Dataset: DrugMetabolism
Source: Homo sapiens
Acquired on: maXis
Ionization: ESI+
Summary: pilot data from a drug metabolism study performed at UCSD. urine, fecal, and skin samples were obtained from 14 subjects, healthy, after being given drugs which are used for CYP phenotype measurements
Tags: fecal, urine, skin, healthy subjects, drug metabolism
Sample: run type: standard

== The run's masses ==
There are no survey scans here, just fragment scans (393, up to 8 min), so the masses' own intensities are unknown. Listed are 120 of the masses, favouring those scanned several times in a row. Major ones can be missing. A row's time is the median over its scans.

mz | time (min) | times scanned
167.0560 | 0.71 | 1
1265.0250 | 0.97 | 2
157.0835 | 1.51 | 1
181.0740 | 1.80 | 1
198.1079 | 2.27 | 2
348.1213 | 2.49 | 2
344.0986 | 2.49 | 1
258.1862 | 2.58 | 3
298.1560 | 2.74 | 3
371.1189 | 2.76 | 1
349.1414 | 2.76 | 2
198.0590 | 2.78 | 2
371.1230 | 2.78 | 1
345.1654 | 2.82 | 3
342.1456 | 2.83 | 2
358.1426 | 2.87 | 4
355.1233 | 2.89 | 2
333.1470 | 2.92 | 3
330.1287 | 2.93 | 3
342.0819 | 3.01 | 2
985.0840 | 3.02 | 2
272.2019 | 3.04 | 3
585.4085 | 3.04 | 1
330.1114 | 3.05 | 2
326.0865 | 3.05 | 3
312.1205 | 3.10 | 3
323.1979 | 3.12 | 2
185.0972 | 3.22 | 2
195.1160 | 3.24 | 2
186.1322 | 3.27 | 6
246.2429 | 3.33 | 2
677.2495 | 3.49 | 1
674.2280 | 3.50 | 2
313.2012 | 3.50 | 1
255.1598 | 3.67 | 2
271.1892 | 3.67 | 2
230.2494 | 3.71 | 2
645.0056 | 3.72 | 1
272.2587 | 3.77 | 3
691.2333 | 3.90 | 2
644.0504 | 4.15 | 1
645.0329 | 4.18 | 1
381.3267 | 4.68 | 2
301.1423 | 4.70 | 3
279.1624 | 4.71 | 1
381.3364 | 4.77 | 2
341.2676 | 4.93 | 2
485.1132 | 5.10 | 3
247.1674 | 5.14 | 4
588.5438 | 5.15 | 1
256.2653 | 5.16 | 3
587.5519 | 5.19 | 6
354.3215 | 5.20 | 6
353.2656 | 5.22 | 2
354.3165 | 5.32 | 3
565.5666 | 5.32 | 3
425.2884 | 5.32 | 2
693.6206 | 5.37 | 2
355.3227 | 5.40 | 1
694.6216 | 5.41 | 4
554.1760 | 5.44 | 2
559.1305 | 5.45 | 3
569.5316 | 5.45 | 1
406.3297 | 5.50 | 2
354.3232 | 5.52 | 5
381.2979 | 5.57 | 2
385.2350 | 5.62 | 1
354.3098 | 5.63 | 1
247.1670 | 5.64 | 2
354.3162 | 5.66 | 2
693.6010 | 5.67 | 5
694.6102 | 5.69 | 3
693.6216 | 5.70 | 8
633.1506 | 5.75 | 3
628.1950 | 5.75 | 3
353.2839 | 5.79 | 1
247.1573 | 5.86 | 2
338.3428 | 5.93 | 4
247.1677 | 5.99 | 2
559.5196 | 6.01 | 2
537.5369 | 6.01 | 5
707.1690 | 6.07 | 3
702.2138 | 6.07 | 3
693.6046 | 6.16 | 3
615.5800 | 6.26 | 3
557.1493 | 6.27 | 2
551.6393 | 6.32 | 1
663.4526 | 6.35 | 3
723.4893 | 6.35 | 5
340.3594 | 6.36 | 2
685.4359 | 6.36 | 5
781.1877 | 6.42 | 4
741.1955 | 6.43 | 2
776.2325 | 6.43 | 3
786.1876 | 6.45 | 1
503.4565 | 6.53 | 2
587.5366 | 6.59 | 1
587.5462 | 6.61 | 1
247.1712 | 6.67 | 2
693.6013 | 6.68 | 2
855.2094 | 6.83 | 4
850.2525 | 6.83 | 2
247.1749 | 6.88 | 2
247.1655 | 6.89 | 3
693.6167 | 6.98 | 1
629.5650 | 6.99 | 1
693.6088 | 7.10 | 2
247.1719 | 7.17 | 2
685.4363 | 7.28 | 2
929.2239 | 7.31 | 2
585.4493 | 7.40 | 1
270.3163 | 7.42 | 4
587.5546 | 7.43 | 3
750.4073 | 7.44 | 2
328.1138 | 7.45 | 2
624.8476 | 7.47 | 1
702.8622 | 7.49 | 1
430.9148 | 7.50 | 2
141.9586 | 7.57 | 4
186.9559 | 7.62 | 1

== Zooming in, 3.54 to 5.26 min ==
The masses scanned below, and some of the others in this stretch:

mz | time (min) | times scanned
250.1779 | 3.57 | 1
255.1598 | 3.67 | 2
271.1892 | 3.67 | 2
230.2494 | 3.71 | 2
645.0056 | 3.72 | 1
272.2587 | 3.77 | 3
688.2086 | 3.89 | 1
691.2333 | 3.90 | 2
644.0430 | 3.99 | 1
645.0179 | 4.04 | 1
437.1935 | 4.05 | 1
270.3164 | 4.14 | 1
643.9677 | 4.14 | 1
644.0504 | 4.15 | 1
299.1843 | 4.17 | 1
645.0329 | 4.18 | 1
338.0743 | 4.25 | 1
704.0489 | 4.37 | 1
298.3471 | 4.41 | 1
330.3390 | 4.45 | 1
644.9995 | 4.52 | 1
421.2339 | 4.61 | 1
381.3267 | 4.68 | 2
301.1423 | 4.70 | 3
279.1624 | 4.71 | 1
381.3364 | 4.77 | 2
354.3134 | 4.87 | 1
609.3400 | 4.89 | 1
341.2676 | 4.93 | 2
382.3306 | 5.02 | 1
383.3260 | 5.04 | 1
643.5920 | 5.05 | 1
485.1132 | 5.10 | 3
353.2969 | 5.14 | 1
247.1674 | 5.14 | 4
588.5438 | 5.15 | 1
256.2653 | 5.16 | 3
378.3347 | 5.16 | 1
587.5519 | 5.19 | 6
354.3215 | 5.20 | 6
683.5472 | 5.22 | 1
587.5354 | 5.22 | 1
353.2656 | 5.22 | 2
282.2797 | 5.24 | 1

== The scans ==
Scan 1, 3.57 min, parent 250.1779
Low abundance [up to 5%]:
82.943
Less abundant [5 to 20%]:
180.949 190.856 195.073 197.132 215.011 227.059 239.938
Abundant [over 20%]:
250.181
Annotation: Ion formula probably C15H24NO2+. This scan alone may not settle the call.

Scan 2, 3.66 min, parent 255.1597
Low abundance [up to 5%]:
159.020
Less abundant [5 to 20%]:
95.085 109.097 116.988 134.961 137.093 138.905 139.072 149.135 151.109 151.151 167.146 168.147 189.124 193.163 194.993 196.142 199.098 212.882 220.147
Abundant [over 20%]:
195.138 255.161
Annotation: C14H23O4+; most likely C14H22O4 as [M+H]+. No structure assigned. This scan alone may not settle the call.
Peak formulas, by exact mass:
  m/z 255.161 C14H23O4+ (precursor)
  m/z 199.098 C10H15O4+ (C4H8 lost)
  m/z 195.138 C12H19O2+ (C2H4O2 lost)
  m/z 95.085 C7H11+ (C7H12O4 lost)

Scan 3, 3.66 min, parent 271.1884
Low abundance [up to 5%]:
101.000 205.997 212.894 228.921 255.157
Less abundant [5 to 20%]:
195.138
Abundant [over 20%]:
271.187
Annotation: Candidate ion formulas, none certain: C15H27O4+, score 0.18.

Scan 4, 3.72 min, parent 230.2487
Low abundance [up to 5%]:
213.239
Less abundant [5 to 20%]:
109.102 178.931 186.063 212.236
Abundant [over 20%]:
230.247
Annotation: Ion formula probably C14H32NO+.
Ranked candidates for C14H31NO [M+H]+:
  12-(dimethylamino)dodecan-2-ol, CC(O)CCCCCCCCCCN(C)C (12%)
  12-(dimethylamino)dodecan-6-ol, CCCCCC(O)CCCCCCN(C)C (4%)
  something else (84%)
Peak formulas, by exact mass:
  m/z 230.247 C14H32NO+ (precursor)
  m/z 212.236 C14H30N+ (H2O lost)
  m/z 109.102 C8H13+

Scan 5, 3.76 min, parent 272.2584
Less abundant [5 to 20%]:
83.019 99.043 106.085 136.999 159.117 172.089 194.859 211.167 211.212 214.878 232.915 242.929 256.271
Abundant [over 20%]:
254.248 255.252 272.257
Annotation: Ion formula probably C16H34NO2+.
Peak formulas, by exact mass:
  m/z 272.257 C16H34NO2+ (precursor)
  m/z 254.248 C16H32NO+ (H2O lost)
  m/z 106.085 C4H12NO2+ (C12H22 lost)
  m/z 99.043 C5H7O2+

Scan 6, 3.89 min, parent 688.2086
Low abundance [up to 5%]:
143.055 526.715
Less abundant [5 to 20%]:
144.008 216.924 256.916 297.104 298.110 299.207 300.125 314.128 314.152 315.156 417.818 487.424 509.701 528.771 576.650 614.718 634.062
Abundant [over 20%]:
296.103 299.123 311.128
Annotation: Candidate ion formulas, none certain: C29H38NO18+, score 0.39.

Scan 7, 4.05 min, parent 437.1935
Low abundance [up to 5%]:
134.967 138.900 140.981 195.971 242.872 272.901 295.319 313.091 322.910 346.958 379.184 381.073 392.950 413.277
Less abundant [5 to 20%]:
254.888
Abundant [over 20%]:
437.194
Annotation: Ion formula probably C24H30NaO6+. Another ion of the same compound would help confirm this.

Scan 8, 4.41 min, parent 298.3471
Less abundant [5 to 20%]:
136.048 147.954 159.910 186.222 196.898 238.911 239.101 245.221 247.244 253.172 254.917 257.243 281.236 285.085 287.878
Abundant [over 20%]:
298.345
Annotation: Ion formula probably C20H44N+. This scan alone may not settle the call.

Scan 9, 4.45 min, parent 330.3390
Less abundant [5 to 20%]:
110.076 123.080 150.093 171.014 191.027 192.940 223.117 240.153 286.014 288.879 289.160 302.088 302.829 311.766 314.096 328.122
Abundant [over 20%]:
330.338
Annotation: Ion formula probably C20H44NO2+. This scan alone may not settle the call.

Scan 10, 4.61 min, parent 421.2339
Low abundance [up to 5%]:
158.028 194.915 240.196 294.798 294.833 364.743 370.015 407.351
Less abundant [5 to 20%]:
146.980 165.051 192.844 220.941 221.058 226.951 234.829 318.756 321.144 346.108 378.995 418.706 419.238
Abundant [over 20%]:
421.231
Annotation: Tentatively Tri(butoxyethyl)phosphate, CCCCOCCOP(=O)(OCCOCCCC)OCCOCCCC (C18H39O7P, [M+Na]+).

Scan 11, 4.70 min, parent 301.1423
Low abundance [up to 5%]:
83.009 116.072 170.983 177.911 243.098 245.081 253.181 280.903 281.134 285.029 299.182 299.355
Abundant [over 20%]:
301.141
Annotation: Ion formula probably C16H22NaO4+. This scan alone may not settle the call.

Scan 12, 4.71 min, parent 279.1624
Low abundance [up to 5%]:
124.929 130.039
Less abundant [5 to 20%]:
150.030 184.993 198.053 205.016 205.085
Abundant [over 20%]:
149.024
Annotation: Candidate ion formulas, none certain: C13H27O4S+, score 0.11.

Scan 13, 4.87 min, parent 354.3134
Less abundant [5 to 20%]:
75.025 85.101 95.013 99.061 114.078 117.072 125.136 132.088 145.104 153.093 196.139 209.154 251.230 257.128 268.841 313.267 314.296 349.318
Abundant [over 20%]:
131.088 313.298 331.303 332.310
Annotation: The ion is C23H41NNa+. Another ion of the same compound would help confirm this. Some main peaks are unassigned, so the spectrum may be mixed.

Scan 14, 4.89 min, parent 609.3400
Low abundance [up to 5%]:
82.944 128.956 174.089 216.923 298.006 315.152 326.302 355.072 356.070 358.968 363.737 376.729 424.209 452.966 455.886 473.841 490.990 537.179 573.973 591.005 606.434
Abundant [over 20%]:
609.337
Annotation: The ion is C34H50NaO8+. Another ion of the same compound would help confirm this.

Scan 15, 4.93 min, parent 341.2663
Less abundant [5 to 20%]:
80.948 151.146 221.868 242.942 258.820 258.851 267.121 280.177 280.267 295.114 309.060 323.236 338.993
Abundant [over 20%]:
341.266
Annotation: The ion is C18H38NaO4+. Another ion of the same compound would help confirm this.

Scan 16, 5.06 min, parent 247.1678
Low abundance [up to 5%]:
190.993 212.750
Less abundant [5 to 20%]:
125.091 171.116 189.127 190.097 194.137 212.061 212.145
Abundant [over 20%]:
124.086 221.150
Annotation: Ion formula probably C12H19N6+. This scan alone may not settle the call.
Peak formulas, by exact mass:
  m/z 221.150 C10H17N6+ (C2H2 lost)
  m/z 194.137 C9H16N5+ (C3H3N lost)
  m/z 124.086 C6H10N3+ (C6H9N3 lost)

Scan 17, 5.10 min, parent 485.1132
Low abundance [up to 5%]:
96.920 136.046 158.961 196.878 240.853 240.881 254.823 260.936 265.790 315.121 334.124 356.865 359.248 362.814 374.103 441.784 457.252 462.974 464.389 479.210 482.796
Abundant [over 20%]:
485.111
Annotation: Ion formula probably C23H21F3N2NaO3S+. Another ion of the same compound would help confirm this.

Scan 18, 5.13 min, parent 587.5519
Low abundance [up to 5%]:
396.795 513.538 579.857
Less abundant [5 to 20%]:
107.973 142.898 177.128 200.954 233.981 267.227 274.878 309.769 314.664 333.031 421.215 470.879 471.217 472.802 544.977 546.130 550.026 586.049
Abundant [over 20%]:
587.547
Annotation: Ion formula probably C36H72N2NaO2+. Another ion of the same compound would help confirm this.

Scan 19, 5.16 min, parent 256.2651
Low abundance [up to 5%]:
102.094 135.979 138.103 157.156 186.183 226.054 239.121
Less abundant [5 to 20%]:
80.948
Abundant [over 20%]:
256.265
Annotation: Ion formula probably C16H34NO+. This scan alone may not settle the call.

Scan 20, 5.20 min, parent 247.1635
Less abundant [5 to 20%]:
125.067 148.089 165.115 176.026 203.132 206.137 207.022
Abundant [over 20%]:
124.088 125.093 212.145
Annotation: Ion formula probably C12H19N6+. This scan alone may not settle the call.
Peak formulas, by exact mass:
  m/z 206.137 C10H16N5+ (C2H3N lost)
  m/z 124.088 C6H10N3+ (C6H9N3 lost)

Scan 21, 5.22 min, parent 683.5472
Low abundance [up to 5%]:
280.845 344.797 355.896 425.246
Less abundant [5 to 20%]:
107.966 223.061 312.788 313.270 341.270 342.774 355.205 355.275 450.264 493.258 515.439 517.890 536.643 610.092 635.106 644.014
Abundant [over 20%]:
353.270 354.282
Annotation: Ion formula probably C38H76NaO8+. This scan alone may not settle the call.
Peak formulas, by exact mass:
  m/z 353.270 C21H37O4+
  m/z 341.270 C20H37O4+
  m/z 313.270 C19H37O3+

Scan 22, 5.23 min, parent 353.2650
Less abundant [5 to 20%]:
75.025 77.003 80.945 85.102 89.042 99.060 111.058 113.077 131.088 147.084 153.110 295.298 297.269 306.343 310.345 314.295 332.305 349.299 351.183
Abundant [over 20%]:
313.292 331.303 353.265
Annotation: Ion formula probably C19H38NaO4+. Another ion of the same compound would help confirm this. Some main peaks are unassigned, so the spectrum may be mixed.

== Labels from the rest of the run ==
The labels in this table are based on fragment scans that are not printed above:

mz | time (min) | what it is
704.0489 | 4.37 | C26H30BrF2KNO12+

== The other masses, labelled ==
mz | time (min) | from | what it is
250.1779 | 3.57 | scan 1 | tentatively C15H24NO2+
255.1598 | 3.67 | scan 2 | probably C14H22O4 [M+H]+
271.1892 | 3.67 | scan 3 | no label
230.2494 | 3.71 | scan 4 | tentatively C14H32NO+
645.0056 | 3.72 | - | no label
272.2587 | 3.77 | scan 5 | tentatively C16H34NO2+
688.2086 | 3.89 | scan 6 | no label
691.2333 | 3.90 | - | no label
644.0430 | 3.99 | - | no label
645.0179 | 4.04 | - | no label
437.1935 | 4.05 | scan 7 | tentatively C24H30NaO6+
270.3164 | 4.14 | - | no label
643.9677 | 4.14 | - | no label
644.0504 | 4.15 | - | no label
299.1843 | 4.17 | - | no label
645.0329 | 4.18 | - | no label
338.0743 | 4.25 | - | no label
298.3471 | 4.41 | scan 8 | tentatively C20H44N+
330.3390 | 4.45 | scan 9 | tentatively C20H44NO2+
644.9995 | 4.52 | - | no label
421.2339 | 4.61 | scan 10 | tentatively Tri(butoxyethyl)phosphate, C18H39O7P [M+Na]+, usually a lab contaminant
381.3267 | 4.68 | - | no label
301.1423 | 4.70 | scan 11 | tentatively C16H22NaO4+
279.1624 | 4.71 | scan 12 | no label
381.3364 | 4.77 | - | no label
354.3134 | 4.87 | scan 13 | probably C23H41NNa+ (the spectrum may be mixed)
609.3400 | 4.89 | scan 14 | probably C34H50NaO8+
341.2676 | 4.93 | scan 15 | probably C18H38NaO4+
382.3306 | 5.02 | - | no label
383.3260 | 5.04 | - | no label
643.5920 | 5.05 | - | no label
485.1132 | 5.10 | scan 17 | tentatively C23H21F3N2NaO3S+
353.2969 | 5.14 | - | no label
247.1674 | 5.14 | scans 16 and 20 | tentatively C12H19N6+
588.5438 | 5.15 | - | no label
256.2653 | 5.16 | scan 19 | tentatively C16H34NO+
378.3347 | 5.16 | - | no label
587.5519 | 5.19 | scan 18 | tentatively C36H72N2NaO2+
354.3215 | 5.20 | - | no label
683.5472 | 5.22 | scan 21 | tentatively C38H76NaO8+
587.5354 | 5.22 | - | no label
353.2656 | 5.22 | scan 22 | tentatively C19H38NaO4+ (the spectrum may be mixed)
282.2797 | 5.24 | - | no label